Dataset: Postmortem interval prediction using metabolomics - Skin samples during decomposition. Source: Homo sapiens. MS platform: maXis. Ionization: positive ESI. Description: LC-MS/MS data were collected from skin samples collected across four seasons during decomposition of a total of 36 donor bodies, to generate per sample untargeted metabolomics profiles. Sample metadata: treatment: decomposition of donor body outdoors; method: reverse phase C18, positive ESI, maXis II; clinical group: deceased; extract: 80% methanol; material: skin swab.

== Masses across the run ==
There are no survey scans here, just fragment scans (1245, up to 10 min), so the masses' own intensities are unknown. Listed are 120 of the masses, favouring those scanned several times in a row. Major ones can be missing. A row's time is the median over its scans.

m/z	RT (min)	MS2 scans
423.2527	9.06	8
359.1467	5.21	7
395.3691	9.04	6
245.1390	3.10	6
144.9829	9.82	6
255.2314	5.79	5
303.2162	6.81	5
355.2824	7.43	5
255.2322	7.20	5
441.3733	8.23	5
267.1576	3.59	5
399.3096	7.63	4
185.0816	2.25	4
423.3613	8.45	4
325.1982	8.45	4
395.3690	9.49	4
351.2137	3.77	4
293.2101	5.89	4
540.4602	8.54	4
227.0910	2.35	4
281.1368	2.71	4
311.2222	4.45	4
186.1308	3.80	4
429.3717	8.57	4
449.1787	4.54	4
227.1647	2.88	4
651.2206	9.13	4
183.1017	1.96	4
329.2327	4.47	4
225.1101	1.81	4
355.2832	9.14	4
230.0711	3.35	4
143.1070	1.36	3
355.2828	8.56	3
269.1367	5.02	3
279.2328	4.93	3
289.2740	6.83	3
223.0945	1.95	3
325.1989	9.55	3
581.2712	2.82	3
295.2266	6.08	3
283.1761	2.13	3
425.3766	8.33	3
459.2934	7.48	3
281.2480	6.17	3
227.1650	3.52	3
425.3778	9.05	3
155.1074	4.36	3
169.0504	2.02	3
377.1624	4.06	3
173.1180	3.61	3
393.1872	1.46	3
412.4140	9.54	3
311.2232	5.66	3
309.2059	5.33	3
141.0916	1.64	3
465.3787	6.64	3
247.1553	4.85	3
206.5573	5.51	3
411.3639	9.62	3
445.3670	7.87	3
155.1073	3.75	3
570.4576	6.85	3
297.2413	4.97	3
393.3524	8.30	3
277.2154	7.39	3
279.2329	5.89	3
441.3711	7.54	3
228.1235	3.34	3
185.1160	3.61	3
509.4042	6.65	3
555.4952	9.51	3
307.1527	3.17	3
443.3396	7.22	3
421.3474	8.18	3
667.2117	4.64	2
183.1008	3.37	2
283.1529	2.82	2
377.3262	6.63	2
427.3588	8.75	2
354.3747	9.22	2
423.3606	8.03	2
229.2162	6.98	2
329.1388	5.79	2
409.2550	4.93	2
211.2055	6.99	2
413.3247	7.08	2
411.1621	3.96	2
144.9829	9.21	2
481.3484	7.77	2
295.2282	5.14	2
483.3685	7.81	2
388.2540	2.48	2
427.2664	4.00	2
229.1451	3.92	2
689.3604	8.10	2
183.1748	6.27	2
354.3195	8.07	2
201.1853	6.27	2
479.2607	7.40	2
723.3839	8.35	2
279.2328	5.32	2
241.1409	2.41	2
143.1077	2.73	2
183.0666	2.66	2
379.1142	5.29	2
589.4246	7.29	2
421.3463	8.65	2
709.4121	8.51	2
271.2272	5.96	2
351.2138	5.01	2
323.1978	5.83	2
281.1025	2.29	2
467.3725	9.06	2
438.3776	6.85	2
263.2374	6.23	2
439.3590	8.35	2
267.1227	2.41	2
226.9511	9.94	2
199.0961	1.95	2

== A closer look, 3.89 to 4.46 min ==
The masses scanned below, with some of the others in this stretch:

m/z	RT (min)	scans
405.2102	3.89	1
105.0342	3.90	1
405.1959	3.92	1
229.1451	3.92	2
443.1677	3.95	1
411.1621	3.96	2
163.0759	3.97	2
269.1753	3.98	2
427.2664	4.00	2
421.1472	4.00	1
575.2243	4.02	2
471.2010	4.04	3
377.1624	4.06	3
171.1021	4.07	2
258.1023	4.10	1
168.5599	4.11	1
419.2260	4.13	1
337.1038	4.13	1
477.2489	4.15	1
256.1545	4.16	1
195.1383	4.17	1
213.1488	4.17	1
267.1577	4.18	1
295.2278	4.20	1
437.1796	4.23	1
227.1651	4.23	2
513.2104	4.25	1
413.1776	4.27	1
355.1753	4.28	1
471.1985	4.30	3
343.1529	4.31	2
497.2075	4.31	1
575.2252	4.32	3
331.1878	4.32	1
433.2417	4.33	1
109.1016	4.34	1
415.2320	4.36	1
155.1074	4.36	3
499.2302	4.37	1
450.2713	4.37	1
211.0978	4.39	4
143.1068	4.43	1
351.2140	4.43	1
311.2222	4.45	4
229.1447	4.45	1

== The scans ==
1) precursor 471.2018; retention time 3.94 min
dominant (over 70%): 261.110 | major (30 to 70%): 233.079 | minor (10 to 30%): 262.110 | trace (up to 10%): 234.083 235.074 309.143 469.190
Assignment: Likely formula C24H32O8 ([M+Na]+, ion C24H32NaO8+).
Fragment ions: 309.143 C18H22NaO3+

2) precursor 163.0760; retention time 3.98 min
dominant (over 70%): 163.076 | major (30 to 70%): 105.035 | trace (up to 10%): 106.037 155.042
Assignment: Ion formula C10H11O2+; adduct and structure open. This scan alone may not settle the call.
Fragment ions: 163.076 precursor; 105.035 C7H5O+ (C3H6O lost)
Chance of each structure: Allyl benzoate, C=CCOC(=O)c1ccccc1 as [M+H]+ 0.34; Benzoylacetone, CC(=O)CC(=O)c1ccccc1 as [M+H]+ 0.10; 3-hydroxypropyl benzoate, O=C(OCCCO)c1ccccc1 as [M+H-H2O]+ 0.05; not listed 0.51

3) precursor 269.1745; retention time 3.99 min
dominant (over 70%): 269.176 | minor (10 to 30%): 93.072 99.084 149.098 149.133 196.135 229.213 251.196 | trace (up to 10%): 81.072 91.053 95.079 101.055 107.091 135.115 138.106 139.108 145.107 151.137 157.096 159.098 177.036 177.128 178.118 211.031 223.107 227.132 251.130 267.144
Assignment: Ion formula C15H25O4+; adduct and structure open. This scan alone may not settle the call.

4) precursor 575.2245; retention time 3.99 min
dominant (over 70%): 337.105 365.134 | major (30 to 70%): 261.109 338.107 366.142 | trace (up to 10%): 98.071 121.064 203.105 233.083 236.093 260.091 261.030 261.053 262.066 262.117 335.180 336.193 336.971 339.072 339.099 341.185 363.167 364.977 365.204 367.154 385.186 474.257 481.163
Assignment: Likely formula C31H36O9 ([M+Na]+, ion C31H36NaO9+).
Fragment ions: 365.134 C20H22NaO5+; 341.185 C23H26NaO+; 339.099 C21H16NaO3+; 233.083 C13H13O4+

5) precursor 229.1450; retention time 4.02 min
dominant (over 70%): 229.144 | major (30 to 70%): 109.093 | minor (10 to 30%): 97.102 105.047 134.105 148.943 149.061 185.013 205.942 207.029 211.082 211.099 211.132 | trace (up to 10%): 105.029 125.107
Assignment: Tentative composition C12H21O4+. This scan alone may not settle the call.

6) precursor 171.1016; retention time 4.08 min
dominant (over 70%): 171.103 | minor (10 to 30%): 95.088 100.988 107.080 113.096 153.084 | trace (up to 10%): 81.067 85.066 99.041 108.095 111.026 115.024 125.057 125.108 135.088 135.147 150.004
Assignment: Ion formula C9H15O3+; adduct and structure open. This scan alone may not settle the call.

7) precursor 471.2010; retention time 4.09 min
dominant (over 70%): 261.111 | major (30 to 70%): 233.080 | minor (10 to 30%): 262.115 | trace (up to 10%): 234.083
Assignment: Likely formula C24H32O8 ([M+Na]+, ion C24H32NaO8+).

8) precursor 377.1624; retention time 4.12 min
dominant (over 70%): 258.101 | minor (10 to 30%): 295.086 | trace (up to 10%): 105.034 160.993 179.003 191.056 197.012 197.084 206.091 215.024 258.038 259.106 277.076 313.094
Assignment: Formula candidates: C18H25N4O3S+, score 0.12. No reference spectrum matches.

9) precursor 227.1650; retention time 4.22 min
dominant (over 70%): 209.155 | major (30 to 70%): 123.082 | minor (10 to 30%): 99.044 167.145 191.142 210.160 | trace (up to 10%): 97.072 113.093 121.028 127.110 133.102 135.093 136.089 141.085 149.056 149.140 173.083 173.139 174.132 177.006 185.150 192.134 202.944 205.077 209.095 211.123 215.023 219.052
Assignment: Tentative composition C13H23O3+.
Fragment ions: 209.155 C13H21O2+ (H2O lost); 191.142 C13H19O+ (2 H2O lost); 133.102 C10H13+; 123.082 C8H11O+; 99.044 C5H7O2+

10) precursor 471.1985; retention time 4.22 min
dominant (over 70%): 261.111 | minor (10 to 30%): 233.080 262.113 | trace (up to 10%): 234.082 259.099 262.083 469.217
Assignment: Likely formula C24H32O8 ([M+Na]+, ion C24H32NaO8+).

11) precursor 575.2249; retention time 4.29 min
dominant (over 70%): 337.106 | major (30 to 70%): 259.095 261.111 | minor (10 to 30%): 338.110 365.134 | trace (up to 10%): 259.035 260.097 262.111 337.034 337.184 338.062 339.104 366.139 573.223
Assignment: Tentative composition C31H36NaO9+.
Fragment ions: 365.134 C20H22NaO5+; 259.035 C15H8NaO3+

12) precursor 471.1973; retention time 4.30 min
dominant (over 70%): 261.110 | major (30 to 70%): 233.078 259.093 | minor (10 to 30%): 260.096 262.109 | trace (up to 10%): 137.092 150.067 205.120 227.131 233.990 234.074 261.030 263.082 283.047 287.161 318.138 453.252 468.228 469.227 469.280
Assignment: Likely formula C24H32O8 ([M+Na]+, ion C24H32NaO8+). This scan alone may not settle the call.
Fragment ions: 259.093 C13H16NaO4+; 233.078 C11H14NaO4+

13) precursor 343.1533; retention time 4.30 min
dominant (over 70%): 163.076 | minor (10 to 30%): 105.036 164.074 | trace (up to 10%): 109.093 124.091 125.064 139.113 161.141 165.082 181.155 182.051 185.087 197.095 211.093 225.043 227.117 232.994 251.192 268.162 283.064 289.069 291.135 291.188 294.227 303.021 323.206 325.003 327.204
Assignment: Tentatively Di(propylene glycol) dibenzoate, CC(COCC(C)OC(=O)c1ccccc1)OC(=O)c1ccccc1 (C20H22O5, [M+H]+).
Fragment ions: 163.076 C10H11O2+
Chance of each structure for C20H22O5 [M+H]+: Di(propylene glycol) dibenzoate, CC(COCC(C)OC(=O)c1ccccc1)OC(=O)c1ccccc1 0.63; 2-(2-benzoyloxypropoxy)propyl benzoate, CC(COC(=O)c1ccccc1)OCC(C)OC(=O)c1ccccc1 0.09; 3-(3-benzoyloxypropoxy)propyl benzoate, O=C(OCCCOCCCOC(=O)c1ccccc1)c1ccccc1 0.05; not listed 0.23

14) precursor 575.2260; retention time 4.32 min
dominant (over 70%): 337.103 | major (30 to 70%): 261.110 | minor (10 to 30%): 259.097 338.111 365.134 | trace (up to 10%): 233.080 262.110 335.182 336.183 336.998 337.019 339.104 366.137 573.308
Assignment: Likely formula C31H36O9 ([M+Na]+, ion C31H36NaO9+). This scan alone may not settle the call.
Fragment ions: 365.134 C20H22NaO5+; 337.103 C18H18NaO5+; 259.097 C15H15O4+

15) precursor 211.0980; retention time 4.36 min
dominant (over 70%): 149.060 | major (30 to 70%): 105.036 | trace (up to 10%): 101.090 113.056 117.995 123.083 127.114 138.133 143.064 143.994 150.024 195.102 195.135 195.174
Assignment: [M+H]+ of C11H14O4, probably 2-(2-Hydroxyethoxy)ethyl benzoate, O=C(OCCOCCO)c1ccccc1. Class: Benzene and substituted derivatives. This scan alone may not settle the call.
Fragment ions: 149.060 C9H9O2+ (piece *CCOC(=O)c1ccccc1)
Chance of each structure for C11H14O4 [M+H]+: 2-(2-Hydroxyethoxy)ethyl benzoate, O=C(OCCOCCO)c1ccccc1 0.75; not listed 0.25

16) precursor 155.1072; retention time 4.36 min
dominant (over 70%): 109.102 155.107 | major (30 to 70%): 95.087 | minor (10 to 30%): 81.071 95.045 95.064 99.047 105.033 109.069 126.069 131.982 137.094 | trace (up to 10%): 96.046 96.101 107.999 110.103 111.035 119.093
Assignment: Likely formula C9H14O2 ([M+H]+, ion C9H15O2+). This scan alone may not settle the call.
Fragment ions: 155.107 precursor; 137.094 C9H13O+ (H2O lost); 109.102 C8H13+ (CH2O2 lost); 95.087 C7H11+ (C2H4O2 lost); 81.071 C6H9+ (C3H6O2 lost)

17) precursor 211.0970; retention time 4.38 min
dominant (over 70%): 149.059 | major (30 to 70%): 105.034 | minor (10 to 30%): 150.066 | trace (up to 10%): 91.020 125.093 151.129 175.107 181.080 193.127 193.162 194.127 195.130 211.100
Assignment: [M+H]+ of C11H14O4, probably 2-(2-Hydroxyethoxy)ethyl benzoate, O=C(OCCOCCO)c1ccccc1. Class: Benzene and substituted derivatives. This scan alone may not settle the call.
Fragment ions: 149.059 C9H9O2+ (piece *CCOC(=O)c1ccccc1); 105.034 C7H5O+ benzoyl
Chance of each structure for C11H14O4 [M+H]+: 2-(2-Hydroxyethoxy)ethyl benzoate, O=C(OCCOCCO)c1ccccc1 0.77; not listed 0.23

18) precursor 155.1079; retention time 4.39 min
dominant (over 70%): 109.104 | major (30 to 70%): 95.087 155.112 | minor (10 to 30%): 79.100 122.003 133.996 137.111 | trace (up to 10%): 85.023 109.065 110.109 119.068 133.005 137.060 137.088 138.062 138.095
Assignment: Tentative composition C9H15O2+. This scan alone may not settle the call.

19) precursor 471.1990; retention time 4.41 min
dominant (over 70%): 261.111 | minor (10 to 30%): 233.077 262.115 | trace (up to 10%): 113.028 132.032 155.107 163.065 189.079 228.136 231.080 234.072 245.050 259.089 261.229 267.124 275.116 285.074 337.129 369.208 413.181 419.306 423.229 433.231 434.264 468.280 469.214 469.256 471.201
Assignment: Likely formula C24H32O8 ([M+Na]+, ion C24H32NaO8+).
Fragment ions: 471.201 precursor; 233.077 C11H14NaO4+

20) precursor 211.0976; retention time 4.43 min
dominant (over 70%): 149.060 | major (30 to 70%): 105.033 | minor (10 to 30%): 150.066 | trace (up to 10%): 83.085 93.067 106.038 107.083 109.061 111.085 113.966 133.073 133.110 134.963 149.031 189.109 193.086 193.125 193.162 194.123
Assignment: [M+H]+ of C11H14O4, probably 2-(2-Hydroxyethoxy)ethyl benzoate, O=C(OCCOCCO)c1ccccc1. Class: Benzene and substituted derivatives. This scan alone may not settle the call.
Fragment ions: 149.060 C9H9O2+ (piece *CCOC(=O)c1ccccc1); 105.033 C7H5O+ benzoyl
Chance of each structure for C11H14O4 [M+H]+: 2-(2-Hydroxyethoxy)ethyl benzoate, O=C(OCCOCCO)c1ccccc1 0.77; not listed 0.23

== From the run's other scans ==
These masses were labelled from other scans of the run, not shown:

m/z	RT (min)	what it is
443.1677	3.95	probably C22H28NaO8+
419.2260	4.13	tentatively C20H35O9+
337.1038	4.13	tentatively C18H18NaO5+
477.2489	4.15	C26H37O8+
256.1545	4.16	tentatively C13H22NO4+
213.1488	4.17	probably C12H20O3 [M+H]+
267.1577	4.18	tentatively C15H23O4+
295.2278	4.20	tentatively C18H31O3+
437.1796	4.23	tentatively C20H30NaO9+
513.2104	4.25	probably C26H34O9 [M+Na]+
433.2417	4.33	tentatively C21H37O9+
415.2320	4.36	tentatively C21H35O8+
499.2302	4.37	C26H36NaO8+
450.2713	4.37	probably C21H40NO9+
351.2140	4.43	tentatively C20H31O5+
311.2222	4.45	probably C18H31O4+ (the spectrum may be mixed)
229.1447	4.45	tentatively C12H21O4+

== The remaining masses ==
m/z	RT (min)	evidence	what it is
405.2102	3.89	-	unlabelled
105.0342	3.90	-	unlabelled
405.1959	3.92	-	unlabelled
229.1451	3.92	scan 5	tentatively C12H21O4+
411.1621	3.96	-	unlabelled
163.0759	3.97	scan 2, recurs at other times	probably C10H11O2+ (perhaps background, or a peak's tail)
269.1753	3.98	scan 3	probably C15H25O4+
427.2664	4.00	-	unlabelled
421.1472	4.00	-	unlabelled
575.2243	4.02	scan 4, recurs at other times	probably C31H36O9 [M+Na]+ (perhaps background, or a peak's tail)
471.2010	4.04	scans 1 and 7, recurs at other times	probably C24H32O8 [M+Na]+ (perhaps background, or a peak's tail)
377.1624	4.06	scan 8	unlabelled
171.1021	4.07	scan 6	probably C9H15O3+
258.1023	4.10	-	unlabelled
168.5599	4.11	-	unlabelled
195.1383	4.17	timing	probably [M+H-H2O]+ of the molecule that gives 213.1488 (C12H20O3)
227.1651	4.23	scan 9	tentatively C13H23O3+
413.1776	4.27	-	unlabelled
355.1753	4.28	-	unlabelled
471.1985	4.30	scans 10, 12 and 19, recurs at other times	probably C24H32O8 [M+Na]+ (perhaps background, or a peak's tail)
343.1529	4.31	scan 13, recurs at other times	tentatively Di(propylene glycol) dibenzoate, C20H22O5 [M+H]+, usually a lab contaminant (perhaps background, or a peak's tail)
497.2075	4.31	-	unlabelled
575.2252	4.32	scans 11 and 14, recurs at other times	probably C31H36O9 [M+Na]+ (perhaps background, or a peak's tail)
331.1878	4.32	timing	probably [2M+Na]+ of the molecule that gives 155.1074 (C9H14O2)
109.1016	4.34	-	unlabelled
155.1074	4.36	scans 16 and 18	probably C9H14O2 [M+H]+
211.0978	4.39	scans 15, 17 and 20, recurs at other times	likely 2-(2-Hydroxyethoxy)ethyl benzoate, C11H14O4 [M+H]+, usually a lab contaminant (perhaps background, or a peak's tail)
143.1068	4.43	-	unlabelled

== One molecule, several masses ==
- At 4.17 min, 2 masses probably come from one molecule, C12H20O3: 213.1488 [M+H]+ and 195.1383 [M+H-H2O]+.
- At 4.36 min, 2 masses probably come from one molecule, C9H14O2: 155.1074 [M+H]+ and 331.1878 [2M+Na]+.